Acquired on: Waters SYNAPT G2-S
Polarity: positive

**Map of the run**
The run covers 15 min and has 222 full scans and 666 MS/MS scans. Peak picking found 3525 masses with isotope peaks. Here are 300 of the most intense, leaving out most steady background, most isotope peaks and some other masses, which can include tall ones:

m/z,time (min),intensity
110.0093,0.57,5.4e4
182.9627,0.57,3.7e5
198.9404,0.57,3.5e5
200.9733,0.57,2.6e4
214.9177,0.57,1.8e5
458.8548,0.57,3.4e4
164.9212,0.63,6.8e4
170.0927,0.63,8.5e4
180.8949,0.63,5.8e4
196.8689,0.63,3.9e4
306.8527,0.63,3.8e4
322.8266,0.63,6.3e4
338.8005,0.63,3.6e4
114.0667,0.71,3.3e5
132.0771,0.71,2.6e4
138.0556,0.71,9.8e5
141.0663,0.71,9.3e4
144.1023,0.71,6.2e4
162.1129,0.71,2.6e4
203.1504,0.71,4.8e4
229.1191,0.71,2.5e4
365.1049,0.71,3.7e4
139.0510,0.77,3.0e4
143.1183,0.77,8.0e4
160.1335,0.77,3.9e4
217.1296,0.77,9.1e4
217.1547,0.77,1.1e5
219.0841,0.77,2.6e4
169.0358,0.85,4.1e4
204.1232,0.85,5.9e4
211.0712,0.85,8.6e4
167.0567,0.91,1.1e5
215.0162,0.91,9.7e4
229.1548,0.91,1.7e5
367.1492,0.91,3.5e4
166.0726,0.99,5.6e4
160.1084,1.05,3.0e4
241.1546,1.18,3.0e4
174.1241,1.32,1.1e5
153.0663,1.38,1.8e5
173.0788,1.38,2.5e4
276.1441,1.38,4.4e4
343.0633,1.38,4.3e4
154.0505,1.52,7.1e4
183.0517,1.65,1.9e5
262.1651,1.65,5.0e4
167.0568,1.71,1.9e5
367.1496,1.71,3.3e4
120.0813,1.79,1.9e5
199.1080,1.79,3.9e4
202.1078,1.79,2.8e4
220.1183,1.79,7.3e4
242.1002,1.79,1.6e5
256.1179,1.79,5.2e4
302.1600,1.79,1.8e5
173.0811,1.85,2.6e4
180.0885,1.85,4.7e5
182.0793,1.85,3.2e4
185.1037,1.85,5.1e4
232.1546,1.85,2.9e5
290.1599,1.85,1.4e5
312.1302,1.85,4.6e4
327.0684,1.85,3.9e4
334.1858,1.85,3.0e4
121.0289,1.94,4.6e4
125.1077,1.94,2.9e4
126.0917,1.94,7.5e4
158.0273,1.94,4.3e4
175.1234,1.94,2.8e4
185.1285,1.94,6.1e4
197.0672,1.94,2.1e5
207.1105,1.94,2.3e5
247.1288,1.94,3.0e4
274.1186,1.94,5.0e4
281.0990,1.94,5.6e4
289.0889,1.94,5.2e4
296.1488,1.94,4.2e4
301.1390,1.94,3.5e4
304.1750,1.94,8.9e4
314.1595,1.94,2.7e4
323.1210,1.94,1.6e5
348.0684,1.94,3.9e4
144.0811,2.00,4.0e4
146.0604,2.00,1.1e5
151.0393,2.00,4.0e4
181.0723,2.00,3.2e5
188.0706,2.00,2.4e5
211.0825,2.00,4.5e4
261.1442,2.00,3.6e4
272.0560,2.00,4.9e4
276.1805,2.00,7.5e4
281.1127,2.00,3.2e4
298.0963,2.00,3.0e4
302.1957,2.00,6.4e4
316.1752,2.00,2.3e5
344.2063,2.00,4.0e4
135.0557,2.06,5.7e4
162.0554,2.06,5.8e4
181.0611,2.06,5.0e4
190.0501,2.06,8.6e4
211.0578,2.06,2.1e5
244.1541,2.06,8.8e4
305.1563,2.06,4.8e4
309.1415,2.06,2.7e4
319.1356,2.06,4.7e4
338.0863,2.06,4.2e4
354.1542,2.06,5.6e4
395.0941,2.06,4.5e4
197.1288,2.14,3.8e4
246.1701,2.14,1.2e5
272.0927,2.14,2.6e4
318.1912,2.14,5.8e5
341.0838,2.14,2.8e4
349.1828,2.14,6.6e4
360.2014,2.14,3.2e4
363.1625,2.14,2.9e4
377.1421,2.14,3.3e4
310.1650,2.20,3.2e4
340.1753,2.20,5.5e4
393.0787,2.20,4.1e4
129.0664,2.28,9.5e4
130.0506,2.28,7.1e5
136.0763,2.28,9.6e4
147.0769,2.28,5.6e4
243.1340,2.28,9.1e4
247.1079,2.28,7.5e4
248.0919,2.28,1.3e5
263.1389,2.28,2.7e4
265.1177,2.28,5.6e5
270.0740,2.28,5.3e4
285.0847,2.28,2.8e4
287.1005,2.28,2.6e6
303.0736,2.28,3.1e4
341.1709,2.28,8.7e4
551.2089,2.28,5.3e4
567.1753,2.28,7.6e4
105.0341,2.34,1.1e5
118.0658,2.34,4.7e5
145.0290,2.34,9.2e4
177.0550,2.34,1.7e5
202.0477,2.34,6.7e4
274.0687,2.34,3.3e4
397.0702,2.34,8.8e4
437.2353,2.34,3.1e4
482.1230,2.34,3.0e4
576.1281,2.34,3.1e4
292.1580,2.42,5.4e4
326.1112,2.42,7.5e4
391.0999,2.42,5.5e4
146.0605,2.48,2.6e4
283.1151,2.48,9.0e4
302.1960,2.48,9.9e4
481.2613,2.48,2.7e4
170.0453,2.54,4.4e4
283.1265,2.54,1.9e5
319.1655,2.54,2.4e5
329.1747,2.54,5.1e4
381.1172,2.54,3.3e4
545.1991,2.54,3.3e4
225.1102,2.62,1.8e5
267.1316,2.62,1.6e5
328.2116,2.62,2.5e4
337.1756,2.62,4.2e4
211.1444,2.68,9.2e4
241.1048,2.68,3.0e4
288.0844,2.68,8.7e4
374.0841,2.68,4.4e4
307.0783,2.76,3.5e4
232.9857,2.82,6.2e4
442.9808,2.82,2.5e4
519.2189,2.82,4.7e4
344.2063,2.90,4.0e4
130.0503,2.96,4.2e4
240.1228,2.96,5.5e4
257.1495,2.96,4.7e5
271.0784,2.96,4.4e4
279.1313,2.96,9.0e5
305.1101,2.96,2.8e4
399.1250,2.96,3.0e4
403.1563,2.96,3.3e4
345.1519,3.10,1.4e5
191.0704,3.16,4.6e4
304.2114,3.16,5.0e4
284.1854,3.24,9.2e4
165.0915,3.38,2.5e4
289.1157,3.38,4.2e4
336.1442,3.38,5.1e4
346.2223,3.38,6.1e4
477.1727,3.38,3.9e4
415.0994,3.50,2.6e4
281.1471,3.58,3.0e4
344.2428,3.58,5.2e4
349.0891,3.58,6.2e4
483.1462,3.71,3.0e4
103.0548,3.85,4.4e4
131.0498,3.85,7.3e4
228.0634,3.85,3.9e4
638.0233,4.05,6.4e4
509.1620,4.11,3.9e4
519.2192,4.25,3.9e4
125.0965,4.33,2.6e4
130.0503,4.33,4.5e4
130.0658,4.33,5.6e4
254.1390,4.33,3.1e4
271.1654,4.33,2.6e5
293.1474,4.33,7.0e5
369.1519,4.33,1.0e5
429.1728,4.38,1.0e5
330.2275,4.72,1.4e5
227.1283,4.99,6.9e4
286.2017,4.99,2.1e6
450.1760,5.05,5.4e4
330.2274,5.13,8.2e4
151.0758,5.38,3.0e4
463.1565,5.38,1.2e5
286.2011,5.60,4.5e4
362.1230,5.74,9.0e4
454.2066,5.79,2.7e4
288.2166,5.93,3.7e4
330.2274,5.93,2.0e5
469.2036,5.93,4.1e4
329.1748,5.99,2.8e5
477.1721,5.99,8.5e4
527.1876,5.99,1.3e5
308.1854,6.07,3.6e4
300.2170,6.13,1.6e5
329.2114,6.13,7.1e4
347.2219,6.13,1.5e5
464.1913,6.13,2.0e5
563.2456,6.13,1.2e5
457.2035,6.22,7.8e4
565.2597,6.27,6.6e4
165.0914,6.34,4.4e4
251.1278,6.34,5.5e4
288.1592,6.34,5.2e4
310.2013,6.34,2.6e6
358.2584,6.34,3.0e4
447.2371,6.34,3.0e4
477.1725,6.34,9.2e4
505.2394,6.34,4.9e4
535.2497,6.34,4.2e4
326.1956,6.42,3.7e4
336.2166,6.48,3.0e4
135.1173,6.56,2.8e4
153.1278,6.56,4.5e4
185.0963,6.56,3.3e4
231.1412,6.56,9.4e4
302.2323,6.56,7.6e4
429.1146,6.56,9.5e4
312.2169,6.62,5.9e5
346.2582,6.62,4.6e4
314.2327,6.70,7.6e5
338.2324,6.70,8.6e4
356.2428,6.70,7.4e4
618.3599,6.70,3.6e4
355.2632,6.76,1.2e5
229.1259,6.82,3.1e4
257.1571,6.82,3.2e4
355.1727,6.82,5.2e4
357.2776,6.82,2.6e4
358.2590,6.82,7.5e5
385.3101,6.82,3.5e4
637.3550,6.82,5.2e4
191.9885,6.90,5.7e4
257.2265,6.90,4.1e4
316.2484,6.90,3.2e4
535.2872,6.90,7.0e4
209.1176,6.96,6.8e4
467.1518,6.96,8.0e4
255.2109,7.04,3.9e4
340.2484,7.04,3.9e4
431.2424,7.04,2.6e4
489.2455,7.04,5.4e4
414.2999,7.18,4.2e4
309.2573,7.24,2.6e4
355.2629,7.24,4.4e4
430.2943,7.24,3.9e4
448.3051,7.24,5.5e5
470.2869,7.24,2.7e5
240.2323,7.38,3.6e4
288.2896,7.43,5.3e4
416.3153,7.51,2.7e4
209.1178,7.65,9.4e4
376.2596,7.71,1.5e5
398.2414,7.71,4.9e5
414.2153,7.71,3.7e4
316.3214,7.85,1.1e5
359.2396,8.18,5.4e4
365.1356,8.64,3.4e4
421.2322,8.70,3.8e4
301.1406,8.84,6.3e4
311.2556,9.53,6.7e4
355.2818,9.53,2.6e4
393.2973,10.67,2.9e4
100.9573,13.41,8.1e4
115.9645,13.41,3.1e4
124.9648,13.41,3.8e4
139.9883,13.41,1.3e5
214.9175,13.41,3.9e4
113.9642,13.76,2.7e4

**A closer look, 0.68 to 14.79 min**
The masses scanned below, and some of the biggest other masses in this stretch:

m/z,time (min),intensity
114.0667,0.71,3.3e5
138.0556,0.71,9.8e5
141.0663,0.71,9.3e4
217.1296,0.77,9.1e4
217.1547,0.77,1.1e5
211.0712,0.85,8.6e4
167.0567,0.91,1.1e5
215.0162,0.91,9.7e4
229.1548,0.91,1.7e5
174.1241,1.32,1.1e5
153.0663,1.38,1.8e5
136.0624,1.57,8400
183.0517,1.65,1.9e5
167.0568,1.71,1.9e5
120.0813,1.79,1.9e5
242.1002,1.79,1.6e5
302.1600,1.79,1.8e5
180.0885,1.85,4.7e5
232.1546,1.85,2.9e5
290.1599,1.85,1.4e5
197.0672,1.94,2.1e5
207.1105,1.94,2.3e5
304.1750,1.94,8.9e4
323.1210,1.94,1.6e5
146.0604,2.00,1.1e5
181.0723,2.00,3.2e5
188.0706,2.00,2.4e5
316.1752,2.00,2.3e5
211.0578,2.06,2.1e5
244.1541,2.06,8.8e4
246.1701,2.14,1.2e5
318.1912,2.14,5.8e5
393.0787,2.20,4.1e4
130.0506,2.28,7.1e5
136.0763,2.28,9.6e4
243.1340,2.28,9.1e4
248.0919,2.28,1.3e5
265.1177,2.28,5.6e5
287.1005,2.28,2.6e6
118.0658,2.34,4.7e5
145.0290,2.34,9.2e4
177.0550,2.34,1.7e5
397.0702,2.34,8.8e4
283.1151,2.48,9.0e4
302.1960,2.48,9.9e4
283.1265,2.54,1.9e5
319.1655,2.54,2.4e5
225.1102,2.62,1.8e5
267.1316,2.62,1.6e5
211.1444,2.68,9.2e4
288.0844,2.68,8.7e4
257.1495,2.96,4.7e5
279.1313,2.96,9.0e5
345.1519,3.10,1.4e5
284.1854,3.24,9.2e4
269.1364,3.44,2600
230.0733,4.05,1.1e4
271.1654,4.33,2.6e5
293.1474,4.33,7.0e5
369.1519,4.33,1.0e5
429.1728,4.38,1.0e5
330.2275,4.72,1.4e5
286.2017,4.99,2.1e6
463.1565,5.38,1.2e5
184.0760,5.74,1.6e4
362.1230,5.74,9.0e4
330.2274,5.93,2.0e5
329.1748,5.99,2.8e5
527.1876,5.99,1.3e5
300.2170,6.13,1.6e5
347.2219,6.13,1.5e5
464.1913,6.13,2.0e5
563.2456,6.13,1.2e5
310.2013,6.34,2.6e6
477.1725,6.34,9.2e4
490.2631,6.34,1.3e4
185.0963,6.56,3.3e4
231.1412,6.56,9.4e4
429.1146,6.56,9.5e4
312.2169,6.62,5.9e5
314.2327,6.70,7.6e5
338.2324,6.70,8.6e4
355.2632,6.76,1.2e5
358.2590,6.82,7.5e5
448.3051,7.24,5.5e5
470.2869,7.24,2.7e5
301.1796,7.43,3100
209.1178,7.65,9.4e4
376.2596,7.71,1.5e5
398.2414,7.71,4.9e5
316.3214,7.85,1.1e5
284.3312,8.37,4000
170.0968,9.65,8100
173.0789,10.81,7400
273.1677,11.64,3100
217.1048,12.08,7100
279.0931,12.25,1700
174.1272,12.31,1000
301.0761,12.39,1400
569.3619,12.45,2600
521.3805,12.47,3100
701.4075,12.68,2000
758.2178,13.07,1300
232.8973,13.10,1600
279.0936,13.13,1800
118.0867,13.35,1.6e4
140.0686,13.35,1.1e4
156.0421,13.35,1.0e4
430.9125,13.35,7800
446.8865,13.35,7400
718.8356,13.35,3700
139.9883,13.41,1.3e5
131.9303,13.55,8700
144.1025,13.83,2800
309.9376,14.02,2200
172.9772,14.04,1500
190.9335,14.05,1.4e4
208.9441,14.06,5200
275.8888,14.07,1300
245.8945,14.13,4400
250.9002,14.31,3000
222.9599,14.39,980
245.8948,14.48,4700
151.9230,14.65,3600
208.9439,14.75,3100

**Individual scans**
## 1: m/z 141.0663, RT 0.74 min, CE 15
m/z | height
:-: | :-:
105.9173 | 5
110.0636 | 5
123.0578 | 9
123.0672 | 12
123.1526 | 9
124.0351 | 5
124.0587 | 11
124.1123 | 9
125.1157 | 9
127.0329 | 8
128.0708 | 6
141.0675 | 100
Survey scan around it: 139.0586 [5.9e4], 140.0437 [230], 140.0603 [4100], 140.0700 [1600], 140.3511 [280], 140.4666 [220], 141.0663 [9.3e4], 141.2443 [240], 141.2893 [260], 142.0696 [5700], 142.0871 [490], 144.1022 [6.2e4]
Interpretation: Composition C6H9N2O2+; not identified further. A better scan would help confirm this.

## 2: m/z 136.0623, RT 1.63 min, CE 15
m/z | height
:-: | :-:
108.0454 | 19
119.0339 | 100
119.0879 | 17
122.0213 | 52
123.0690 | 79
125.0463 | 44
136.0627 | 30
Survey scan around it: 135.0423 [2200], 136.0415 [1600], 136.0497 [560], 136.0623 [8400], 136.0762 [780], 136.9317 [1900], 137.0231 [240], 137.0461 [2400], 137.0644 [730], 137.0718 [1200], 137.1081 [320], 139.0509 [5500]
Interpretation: Tentative composition C5H6N5+. A better scan would help confirm this. Some main peaks are unassigned, so the spectrum may be mixed.

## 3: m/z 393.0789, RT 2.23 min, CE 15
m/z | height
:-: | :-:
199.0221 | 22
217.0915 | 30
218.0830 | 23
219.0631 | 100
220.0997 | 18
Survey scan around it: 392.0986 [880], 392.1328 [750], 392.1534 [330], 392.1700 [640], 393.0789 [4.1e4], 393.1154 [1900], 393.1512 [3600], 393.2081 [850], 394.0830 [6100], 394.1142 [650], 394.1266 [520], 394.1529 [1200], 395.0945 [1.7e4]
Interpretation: Ranked ion formulas (unconfirmed): C12H18N4O9P+ 0.18.

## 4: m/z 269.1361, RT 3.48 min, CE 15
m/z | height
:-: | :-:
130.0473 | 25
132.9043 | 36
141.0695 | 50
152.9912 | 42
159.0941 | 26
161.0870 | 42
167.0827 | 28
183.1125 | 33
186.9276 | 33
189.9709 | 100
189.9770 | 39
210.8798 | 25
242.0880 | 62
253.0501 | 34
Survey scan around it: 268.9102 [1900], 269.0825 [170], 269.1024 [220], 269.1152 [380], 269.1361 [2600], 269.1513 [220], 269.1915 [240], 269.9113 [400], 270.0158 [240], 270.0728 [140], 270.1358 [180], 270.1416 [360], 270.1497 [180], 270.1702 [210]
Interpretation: No confident match or formula. The spectrum may be mixed.

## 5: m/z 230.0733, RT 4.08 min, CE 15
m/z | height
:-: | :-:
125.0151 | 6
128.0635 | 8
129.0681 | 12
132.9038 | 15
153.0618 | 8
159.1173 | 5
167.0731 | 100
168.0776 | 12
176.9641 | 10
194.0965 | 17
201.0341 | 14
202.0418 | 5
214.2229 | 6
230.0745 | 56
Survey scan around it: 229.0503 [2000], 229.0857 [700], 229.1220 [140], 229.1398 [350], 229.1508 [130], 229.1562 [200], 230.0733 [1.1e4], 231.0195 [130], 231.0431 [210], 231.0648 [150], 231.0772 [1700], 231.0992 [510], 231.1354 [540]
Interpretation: Tentative composition C14H13ClN+.
Peak assignments: 125.0151 C7H6Cl+ | 194.0965 C14H12N+ (loss of HCl) | 202.0418 C12H9ClN+ (loss of C2H4) | 230.0745 C14H13ClN+ (precursor)

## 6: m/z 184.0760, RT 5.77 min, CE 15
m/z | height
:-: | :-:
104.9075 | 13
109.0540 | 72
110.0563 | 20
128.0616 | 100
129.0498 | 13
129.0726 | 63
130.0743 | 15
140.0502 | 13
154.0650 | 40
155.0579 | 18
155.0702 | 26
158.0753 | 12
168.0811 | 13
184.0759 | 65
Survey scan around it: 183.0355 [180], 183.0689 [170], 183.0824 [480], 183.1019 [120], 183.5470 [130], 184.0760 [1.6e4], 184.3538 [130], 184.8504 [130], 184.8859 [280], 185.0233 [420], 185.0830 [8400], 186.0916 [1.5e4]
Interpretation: C12H10NO+; most likely C12H9NO as [M+H]+. No structure assigned. Some main peaks are unassigned, so the spectrum may be mixed.

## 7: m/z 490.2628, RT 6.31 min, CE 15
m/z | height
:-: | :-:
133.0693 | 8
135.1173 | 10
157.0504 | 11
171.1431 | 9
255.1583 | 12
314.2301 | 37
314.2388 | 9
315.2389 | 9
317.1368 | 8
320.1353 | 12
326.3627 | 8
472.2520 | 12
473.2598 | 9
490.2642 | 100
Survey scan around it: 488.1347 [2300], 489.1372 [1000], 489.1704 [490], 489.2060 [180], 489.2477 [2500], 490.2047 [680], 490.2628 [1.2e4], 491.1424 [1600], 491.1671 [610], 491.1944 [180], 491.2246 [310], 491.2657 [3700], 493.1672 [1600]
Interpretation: Neutral losses: H2O to 472.2520, C6H8O6 to 314.2301. Low-mass fragments fit 135.1173 C10H15+.

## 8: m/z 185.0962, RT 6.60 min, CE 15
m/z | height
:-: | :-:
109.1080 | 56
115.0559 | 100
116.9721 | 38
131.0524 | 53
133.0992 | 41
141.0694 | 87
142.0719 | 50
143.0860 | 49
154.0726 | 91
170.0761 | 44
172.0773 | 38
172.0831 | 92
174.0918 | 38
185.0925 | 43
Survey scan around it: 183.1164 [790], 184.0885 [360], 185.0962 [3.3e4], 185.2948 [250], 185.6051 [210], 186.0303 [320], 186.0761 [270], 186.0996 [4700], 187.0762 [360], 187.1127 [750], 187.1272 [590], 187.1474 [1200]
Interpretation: Composition C13H13O+; not identified further. May be an in-source fragment. Some main peaks are unassigned, so the spectrum may be mixed.

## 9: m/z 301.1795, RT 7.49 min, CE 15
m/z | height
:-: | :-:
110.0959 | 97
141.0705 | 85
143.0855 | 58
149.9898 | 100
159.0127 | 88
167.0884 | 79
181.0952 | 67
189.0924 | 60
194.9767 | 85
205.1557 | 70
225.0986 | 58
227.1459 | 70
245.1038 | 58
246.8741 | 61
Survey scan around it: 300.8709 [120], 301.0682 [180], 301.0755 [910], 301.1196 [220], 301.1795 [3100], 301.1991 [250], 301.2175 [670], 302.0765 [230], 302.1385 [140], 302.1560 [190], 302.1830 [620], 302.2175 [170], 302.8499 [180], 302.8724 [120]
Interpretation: Tentative composition C19H25O3+. A better scan would help confirm this. Some main peaks are unassigned, so the spectrum may be mixed. The spectrum may be mixed.

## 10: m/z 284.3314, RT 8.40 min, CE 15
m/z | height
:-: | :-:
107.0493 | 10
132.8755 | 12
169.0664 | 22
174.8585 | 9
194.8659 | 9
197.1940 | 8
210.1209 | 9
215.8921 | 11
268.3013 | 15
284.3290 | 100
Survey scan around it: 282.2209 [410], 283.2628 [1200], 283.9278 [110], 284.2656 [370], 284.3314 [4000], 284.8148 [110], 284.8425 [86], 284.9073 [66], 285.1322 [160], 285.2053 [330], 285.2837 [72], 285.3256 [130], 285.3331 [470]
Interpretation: Tentative composition C19H42N+.

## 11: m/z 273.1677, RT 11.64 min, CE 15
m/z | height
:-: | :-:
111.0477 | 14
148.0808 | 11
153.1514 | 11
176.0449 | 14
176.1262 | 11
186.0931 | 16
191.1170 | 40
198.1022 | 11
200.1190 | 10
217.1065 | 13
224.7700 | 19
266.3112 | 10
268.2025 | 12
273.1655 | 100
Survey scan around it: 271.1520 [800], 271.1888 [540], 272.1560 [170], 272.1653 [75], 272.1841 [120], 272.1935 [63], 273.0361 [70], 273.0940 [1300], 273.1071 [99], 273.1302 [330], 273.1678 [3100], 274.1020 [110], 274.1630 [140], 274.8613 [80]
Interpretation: Neutral losses: C4H8 to 217.1065.

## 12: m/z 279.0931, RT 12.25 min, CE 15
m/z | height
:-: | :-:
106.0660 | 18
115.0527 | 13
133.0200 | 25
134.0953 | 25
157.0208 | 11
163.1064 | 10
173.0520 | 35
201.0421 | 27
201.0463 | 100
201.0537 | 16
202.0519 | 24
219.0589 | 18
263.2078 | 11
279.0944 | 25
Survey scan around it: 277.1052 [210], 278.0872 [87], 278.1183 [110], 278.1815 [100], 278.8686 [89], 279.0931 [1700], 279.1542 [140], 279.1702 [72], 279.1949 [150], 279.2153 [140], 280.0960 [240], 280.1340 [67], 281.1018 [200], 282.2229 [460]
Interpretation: Tentatively Triphenylphosphine oxide, O=P(c1ccccc1)(c1ccccc1)c1ccccc1 (C18H15OP, [M+H]+).
Peak assignments: 201.0463 C12H10OP+ (loss of C6H6) | 279.0944 C18H16OP+ (precursor)
Chance of each structure for C18H15OP [M+H]+: 0.56 Triphenylphosphine oxide, O=P(c1ccccc1)(c1ccccc1)c1ccccc1 | 0.44 other

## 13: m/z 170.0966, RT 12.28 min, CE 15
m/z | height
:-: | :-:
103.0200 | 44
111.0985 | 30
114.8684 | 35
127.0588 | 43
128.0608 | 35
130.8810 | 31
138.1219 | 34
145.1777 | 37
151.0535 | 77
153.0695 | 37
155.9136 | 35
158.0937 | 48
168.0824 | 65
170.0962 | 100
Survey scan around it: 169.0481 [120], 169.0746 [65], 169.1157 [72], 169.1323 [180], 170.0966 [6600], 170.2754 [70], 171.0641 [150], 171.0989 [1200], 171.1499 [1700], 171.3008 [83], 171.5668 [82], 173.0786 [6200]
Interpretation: Tentative composition C12H12N+. A better scan would help confirm this. Some main peaks are unassigned, so the spectrum may be mixed.

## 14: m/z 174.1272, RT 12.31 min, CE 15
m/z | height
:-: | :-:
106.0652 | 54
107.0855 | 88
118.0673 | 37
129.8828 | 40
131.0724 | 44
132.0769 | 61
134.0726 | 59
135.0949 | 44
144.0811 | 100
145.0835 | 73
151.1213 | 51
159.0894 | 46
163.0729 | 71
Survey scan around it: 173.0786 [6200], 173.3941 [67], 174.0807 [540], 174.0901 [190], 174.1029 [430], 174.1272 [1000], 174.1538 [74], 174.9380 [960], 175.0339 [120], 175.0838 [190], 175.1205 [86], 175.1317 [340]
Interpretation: C12H16N+; most likely C12H15N as [M+H]+. No structure assigned. Some main peaks are unassigned, so the spectrum may be mixed. The spectrum may be mixed.

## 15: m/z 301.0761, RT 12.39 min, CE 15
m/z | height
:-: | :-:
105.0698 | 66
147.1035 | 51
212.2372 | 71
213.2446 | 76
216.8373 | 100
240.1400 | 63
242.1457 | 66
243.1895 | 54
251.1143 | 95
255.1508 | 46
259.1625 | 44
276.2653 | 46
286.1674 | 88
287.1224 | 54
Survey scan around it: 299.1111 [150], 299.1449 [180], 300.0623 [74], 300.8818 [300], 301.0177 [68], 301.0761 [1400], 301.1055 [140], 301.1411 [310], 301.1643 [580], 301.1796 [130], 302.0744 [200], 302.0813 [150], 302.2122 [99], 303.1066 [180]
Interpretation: Tentative composition C18H15NaOP+. Another ion of the same compound would help confirm this. Some main peaks are unassigned, so the spectrum may be mixed. The spectrum may be mixed.

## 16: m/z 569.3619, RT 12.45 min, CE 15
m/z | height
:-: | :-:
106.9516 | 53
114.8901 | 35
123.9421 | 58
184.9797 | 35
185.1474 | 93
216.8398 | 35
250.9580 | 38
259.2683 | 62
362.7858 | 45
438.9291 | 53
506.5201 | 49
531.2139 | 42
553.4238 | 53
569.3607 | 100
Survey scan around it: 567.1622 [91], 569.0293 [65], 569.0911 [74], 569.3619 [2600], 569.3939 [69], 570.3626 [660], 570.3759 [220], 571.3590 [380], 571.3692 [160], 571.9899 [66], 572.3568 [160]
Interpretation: Tentative composition C30H58KO5S+. Another ion of the same compound would help confirm this. Some main peaks are unassigned, so the spectrum may be mixed.

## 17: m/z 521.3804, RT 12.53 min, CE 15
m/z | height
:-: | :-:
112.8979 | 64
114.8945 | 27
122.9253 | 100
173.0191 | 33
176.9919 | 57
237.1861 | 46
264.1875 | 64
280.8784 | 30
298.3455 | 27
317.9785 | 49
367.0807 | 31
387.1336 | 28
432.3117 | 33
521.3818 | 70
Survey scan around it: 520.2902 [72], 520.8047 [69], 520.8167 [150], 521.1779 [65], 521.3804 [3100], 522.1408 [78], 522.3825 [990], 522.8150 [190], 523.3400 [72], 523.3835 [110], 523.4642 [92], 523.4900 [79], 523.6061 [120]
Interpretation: Tentative composition C29H54NaO6+. A better scan would help confirm this. Some main peaks are unassigned, so the spectrum may be mixed.

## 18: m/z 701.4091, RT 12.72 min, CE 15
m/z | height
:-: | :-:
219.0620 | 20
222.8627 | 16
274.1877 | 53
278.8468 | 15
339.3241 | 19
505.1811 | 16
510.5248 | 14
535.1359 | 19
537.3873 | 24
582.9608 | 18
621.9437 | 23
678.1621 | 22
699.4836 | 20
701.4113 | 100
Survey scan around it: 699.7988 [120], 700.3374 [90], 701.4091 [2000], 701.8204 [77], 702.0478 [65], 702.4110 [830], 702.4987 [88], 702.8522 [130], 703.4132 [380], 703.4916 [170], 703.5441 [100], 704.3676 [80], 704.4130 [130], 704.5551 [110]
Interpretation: Tentative composition C42H63KO4P+. Another ion of the same compound would help confirm this. Some main peaks are unassigned, so the spectrum may be mixed.

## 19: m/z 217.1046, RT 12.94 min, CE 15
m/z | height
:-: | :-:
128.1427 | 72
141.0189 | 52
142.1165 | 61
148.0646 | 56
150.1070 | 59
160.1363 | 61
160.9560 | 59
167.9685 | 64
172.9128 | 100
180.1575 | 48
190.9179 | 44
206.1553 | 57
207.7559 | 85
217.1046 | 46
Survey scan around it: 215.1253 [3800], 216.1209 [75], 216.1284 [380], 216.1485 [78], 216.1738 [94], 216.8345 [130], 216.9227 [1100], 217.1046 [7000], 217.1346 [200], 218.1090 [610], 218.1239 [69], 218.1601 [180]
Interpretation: Unassigned.

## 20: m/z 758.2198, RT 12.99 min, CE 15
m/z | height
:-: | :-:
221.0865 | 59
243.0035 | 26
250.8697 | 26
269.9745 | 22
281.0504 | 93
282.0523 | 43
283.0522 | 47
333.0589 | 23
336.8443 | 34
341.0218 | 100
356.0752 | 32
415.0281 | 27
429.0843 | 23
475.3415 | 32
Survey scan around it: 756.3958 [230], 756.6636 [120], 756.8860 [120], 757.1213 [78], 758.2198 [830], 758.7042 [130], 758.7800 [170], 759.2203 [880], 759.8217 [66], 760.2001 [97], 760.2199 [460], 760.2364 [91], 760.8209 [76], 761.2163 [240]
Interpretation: Reads as siloxane background ion. A better scan would help confirm this. The spectrum may be mixed.

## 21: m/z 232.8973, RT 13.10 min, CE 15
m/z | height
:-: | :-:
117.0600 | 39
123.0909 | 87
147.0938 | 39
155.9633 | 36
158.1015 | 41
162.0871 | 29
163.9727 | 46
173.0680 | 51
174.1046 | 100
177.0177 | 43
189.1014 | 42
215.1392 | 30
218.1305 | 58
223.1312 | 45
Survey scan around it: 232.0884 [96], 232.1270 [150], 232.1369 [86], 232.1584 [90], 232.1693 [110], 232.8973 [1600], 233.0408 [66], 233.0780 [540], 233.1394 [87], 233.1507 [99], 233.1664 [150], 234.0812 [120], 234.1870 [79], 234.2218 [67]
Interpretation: No confident match or formula. The spectrum may be mixed.

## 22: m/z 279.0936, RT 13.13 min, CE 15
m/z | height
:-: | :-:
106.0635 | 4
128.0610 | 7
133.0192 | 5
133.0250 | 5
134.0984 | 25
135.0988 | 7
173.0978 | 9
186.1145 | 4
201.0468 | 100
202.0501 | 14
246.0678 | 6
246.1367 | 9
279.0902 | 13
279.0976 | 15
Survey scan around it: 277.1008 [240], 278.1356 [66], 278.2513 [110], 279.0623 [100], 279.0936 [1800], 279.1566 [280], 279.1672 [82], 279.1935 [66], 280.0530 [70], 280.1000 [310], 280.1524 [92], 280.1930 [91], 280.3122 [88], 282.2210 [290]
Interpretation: Likely Triphenylphosphine oxide, O=P(c1ccccc1)(c1ccccc1)c1ccccc1 (C18H15OP, [M+H]+). Likely class: Benzene and substituted derivatives.
Peak assignments: 201.0468 C12H10OP+ (piece *P(=O)(c1ccccc1)c1ccccc1)
Chance of each structure for C18H15OP [M+H]+: 0.88 Triphenylphosphine oxide, O=P(c1ccccc1)(c1ccccc1)c1ccccc1 | 0.12 other

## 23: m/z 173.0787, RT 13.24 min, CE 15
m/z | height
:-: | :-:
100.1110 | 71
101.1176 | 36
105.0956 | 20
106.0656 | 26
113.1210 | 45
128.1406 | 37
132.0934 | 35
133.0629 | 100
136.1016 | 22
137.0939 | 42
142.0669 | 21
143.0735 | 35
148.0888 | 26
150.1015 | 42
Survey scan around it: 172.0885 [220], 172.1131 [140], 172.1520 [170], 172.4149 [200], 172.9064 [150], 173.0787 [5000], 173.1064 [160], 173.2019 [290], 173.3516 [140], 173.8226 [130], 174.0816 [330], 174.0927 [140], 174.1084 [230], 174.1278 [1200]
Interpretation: Low-mass fragments fit 106.0656 C7H8N+.

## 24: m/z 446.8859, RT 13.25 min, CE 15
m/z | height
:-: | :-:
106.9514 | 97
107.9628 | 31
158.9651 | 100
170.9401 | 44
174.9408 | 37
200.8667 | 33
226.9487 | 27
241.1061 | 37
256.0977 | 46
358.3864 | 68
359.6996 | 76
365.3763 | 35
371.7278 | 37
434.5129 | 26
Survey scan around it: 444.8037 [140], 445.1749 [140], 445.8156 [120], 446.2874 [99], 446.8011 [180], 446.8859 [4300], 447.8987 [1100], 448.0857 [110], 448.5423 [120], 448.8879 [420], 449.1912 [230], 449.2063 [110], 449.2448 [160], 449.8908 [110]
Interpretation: Reads as inorganic or metal-containing ion. A better scan would help confirm this.

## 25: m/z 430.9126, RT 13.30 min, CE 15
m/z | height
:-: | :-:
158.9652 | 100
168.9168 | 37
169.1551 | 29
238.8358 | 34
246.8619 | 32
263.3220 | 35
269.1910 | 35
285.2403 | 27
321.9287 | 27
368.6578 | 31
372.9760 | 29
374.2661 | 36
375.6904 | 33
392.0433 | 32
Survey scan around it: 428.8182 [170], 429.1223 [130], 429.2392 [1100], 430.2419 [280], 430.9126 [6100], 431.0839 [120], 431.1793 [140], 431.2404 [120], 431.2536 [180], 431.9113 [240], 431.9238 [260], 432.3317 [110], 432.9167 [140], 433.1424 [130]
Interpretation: Reads as salt cluster ion. A better scan would help confirm this.

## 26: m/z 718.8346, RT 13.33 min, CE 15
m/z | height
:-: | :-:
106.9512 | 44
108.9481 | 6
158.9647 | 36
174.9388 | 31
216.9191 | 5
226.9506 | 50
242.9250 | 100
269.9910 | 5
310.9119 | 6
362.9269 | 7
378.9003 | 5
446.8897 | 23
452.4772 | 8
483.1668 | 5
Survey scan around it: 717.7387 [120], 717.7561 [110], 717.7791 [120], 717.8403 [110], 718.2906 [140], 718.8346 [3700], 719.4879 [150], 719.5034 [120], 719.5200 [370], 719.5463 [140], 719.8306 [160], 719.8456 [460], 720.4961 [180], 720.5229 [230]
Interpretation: Probably not a sample metabolite as such: salt cluster ion, C10H10O20Na10K+.

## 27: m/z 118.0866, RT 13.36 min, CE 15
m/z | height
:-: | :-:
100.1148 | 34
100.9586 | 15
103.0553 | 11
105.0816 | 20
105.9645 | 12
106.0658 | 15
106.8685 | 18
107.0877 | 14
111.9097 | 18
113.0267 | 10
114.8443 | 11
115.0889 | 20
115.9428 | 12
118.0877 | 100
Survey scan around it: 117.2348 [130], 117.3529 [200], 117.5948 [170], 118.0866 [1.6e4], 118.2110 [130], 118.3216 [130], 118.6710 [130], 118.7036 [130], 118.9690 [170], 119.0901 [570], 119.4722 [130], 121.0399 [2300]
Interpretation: Tentative composition C5H12NO2+. A better scan would help confirm this. Some main peaks are unassigned, so the spectrum may be mixed.

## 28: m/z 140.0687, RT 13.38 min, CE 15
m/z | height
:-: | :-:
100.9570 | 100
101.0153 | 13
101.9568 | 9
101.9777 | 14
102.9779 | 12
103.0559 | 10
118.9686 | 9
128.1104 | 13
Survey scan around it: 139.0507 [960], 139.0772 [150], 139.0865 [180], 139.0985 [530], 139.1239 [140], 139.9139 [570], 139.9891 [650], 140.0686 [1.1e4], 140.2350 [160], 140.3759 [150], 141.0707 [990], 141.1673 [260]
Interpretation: Elutes with scan 27, and the two masses fit one molecule, C5H11NO2, as [M+H]+ there and [M+Na]+ here. From this scan alone: Reads as inorganic or metal-containing ion. A better scan would help confirm this.

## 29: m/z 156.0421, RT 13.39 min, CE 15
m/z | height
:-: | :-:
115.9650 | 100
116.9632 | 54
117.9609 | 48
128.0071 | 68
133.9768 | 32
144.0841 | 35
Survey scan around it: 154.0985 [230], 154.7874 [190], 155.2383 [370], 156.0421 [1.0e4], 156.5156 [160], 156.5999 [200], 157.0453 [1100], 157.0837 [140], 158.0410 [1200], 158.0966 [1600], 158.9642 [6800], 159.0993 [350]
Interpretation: Comes out with scan 27, and together they fit one molecule, C5H11NO2, as [M+H]+ there and [M+K]+ here. The ion is then C5H11KNO2+.

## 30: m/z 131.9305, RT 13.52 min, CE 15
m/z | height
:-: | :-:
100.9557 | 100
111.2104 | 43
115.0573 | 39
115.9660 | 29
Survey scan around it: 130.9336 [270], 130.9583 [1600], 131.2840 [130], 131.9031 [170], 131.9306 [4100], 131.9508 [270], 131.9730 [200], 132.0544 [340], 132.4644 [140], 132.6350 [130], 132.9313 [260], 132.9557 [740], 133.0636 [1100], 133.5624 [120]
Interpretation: Reads as inorganic or metal-containing ion. A better scan would help confirm this.

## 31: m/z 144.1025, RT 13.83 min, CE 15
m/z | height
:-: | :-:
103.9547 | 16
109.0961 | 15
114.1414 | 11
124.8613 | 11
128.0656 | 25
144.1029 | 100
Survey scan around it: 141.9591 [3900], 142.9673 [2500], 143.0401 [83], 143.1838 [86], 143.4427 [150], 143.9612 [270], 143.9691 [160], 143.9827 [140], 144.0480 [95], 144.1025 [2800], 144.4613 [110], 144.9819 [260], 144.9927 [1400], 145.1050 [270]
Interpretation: Tentative composition C7H14NO2+. A better scan would help confirm this.

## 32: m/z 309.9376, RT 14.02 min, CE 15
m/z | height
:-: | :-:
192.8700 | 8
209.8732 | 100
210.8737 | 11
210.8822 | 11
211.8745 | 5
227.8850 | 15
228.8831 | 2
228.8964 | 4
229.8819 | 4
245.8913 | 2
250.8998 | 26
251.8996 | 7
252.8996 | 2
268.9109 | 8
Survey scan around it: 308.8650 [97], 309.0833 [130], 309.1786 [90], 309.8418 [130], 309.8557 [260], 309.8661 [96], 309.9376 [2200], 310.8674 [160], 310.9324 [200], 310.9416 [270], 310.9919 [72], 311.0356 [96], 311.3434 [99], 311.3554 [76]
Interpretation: Reads as inorganic or metal-containing ion.

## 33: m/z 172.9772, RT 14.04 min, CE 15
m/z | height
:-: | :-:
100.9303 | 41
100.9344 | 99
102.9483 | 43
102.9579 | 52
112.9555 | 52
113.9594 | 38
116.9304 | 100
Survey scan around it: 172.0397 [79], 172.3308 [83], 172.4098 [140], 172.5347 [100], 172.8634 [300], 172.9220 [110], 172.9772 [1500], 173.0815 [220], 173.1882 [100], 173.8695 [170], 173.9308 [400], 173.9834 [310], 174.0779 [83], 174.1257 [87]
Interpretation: Reads as inorganic or metal-containing ion. A better scan would help confirm this. The spectrum may be mixed.

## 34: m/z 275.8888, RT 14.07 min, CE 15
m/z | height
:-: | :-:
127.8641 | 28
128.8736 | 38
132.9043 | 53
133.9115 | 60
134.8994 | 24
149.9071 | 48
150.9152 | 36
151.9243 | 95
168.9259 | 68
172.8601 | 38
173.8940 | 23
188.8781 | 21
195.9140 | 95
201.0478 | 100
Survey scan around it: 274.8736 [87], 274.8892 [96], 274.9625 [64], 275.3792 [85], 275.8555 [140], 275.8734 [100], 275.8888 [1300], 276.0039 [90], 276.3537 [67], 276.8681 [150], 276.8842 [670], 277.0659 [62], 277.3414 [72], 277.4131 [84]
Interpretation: Reads as inorganic or metal-containing ion. A better scan would help confirm this.

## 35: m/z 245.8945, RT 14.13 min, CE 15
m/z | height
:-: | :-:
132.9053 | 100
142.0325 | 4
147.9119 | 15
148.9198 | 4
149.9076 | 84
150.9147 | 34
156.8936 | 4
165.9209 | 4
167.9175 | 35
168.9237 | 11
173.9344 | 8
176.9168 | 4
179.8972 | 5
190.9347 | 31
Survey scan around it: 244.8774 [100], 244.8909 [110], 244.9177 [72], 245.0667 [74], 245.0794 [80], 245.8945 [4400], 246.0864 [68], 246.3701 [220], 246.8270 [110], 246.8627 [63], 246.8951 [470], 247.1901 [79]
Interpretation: Reads as inorganic or metal-containing ion.

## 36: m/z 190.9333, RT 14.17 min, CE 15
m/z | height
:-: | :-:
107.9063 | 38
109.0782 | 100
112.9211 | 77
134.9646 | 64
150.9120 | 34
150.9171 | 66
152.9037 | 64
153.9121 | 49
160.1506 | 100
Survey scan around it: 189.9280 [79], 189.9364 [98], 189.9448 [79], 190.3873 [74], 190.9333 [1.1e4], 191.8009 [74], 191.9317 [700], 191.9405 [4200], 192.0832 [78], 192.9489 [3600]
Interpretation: Reads as inorganic or metal-containing ion. A better scan would help confirm this.

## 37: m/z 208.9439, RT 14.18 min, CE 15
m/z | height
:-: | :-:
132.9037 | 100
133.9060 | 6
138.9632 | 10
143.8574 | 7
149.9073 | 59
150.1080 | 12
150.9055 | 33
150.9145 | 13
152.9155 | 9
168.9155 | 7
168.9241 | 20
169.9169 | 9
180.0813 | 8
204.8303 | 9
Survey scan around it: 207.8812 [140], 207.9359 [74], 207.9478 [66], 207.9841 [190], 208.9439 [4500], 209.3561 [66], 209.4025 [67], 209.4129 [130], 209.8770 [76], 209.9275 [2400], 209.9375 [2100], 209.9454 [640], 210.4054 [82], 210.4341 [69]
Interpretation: Reads as inorganic or metal-containing ion. A better scan would help confirm this.

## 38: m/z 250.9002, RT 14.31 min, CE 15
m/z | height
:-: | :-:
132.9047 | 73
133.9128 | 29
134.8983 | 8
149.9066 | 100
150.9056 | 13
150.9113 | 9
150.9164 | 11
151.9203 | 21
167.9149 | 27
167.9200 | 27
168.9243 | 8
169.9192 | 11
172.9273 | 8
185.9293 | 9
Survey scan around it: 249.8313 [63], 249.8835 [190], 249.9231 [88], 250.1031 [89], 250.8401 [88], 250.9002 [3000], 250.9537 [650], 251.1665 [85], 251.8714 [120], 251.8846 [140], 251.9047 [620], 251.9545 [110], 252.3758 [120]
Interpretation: Reads as inorganic or metal-containing ion. A better scan would help confirm this.

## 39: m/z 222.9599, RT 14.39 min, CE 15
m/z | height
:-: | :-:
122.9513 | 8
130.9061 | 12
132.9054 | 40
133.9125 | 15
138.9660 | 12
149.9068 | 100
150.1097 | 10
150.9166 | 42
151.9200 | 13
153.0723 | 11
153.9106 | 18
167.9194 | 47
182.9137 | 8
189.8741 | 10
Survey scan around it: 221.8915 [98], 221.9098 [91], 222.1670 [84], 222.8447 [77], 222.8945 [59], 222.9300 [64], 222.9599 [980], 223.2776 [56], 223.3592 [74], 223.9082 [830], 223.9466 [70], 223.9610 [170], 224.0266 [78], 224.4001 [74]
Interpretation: Reads as inorganic or metal-containing ion. A better scan would help confirm this. The spectrum may be mixed.

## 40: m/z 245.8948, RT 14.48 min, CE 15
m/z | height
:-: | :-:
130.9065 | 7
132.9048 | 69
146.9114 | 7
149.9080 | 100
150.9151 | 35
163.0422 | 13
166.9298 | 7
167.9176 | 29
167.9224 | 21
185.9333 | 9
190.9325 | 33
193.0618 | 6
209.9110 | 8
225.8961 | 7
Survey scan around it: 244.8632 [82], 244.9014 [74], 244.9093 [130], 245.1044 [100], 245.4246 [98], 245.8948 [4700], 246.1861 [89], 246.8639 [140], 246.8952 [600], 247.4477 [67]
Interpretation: Reads as inorganic or metal-containing ion.

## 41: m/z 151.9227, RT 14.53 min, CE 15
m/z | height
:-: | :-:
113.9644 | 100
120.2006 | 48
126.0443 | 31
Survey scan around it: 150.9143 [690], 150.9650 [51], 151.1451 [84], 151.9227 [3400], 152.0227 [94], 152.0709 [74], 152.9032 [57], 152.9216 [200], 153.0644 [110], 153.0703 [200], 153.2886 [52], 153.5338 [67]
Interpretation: Reads as inorganic or metal-containing ion. A better scan would help confirm this.

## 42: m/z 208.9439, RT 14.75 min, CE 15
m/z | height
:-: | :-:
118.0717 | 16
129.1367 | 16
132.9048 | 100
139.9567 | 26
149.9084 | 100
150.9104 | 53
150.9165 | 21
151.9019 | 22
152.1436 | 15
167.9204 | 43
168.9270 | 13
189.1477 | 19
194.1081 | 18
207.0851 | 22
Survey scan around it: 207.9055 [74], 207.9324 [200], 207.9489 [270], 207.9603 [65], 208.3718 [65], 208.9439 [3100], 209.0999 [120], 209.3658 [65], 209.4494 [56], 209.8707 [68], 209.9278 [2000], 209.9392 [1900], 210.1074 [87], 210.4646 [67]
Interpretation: Reads as inorganic or metal-containing ion. A better scan would help confirm this.

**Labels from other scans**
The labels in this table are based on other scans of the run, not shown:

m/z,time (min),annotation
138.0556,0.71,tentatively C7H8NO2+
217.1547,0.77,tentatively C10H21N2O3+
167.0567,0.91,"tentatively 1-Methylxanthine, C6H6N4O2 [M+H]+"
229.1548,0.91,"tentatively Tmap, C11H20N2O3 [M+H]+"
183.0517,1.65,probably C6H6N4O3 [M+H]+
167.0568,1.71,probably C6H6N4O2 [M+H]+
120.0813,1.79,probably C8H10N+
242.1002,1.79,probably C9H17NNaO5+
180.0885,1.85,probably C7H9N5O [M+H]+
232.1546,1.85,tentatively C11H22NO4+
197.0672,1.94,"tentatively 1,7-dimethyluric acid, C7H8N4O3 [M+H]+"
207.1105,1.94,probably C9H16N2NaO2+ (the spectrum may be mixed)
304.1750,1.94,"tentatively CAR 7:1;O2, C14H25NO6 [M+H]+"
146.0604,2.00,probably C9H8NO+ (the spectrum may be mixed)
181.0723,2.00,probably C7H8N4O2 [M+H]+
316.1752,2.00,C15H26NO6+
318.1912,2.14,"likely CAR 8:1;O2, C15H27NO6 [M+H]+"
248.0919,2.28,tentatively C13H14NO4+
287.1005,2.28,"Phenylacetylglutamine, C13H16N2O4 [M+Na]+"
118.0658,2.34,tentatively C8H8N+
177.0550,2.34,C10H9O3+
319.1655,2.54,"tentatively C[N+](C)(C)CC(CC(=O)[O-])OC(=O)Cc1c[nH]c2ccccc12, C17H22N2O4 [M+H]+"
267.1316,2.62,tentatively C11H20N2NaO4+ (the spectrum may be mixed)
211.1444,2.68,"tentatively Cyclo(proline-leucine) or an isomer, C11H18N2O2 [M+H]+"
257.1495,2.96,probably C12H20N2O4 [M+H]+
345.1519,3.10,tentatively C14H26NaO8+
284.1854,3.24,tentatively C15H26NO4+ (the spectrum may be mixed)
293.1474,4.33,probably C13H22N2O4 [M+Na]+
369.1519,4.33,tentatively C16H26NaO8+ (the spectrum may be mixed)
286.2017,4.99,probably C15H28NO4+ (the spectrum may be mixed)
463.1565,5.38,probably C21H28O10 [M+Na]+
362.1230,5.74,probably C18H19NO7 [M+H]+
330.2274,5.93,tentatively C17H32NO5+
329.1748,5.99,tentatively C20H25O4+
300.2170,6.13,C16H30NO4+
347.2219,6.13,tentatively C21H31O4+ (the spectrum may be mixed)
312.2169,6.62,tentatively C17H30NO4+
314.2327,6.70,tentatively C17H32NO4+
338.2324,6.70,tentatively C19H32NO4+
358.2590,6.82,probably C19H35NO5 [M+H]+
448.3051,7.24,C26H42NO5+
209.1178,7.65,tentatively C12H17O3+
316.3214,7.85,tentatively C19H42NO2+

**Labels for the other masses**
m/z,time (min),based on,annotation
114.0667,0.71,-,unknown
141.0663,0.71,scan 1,probably C6H9N2O2+
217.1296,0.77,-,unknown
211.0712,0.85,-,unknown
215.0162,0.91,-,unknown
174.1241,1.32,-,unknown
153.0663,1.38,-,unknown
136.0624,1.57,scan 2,tentatively C5H6N5+ (the spectrum may be mixed)
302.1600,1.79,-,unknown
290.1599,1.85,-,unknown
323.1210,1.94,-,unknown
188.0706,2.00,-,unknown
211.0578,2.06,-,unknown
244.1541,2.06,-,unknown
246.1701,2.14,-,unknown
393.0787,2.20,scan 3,unknown
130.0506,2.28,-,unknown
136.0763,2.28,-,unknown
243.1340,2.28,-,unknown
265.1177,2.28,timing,probably [M+H]+ of the molecule that gives 287.1005 (Phenylacetylglutamine)
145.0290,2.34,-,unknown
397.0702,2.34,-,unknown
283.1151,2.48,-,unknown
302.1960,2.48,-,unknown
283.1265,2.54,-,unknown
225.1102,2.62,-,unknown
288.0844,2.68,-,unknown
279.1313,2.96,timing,probably [M+Na]+ of the molecule that gives 257.1495 (C12H20N2O4)
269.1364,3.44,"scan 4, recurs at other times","unknown (perhaps background, or a peak's tail)"
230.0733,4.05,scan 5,tentatively C14H13ClN+
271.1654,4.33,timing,probably [M+H]+ of the molecule that gives 293.1474 (C13H22N2O4)
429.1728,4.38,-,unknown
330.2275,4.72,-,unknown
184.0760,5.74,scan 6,probably C12H9NO [M+H]+ (the spectrum may be mixed)
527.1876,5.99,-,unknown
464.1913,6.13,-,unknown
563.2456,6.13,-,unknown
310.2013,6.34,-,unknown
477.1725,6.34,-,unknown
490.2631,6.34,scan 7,unknown
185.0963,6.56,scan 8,probably C13H13O+ (the spectrum may be mixed)
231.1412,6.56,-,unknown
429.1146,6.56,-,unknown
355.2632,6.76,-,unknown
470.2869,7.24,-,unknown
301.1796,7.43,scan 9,tentatively C19H25O3+ (the spectrum may be mixed)
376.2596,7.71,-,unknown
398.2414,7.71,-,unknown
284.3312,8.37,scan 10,tentatively C19H42N+
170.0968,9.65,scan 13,tentatively C12H12N+ (the spectrum may be mixed)
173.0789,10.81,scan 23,unknown
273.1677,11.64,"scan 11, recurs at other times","unknown (perhaps background, or a peak's tail)"
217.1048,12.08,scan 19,unknown
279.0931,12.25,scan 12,"tentatively Triphenylphosphine oxide, C18H15OP [M+H]+, usually a lab contaminant"
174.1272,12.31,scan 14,probably C12H15N [M+H]+ (the spectrum may be mixed)
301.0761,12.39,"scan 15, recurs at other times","tentatively C18H15NaOP+ (the spectrum may be mixed) (perhaps background, or a peak's tail)"
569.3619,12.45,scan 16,tentatively C30H58KO5S+ (the spectrum may be mixed)
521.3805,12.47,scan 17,tentatively C29H54NaO6+ (the spectrum may be mixed)
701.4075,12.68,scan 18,tentatively C42H63KO4P+ (the spectrum may be mixed)
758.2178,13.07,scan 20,probably a siloxane background ion
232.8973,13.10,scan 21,unknown
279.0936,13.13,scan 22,"likely Triphenylphosphine oxide, C18H15OP [M+H]+, usually a lab contaminant"
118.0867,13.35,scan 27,"tentatively C5H12NO2+ (the spectrum may be mixed), which with 140.0686 and 156.0421 fits [M+H]+ of C5H11NO2"
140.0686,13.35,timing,probably [M+Na]+ of the molecule that gives 118.0867 (tentatively C5H11NO2)
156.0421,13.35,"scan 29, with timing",probably [M+K]+ of the molecule that gives 118.0867 (tentatively C5H11NO2)
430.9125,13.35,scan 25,probably a salt cluster ion
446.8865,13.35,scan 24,probably an inorganic or metal-containing ion
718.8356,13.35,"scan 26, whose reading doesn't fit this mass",unknown
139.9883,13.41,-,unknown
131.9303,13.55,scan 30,probably an inorganic or metal-containing ion
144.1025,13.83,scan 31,tentatively C7H14NO2+
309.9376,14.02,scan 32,probably an inorganic or metal-containing ion
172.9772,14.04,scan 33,probably an inorganic or metal-containing ion
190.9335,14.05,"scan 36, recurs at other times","probably an inorganic or metal-containing ion (perhaps background, or a peak's tail)"
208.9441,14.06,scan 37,probably an inorganic or metal-containing ion
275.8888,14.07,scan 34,probably an inorganic or metal-containing ion
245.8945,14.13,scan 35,probably an inorganic or metal-containing ion
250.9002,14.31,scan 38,probably an inorganic or metal-containing ion
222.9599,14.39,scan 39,probably an inorganic or metal-containing ion
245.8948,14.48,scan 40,probably an inorganic or metal-containing ion
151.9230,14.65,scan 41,probably an inorganic or metal-containing ion
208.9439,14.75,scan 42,probably an inorganic or metal-containing ion

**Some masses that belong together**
- At 2.28 min, 2 masses probably come from one molecule, Phenylacetylglutamine (C13H16N2O4): 287.1005 [M+Na]+ and 265.1177 [M+H]+.
- At 2.96 min, 2 masses probably come from one molecule, C12H20N2O4: 257.1495 [M+H]+ and 279.1313 [M+Na]+.
- At 4.33 min, 2 masses probably come from one molecule, C13H22N2O4: 293.1474 [M+Na]+ and 271.1654 [M+H]+.
- At 13.35 min, 3 masses probably come from one molecule, C5H11NO2: 118.0867 [M+H]+, 140.0686 [M+Na]+ and 156.0421 [M+K]+.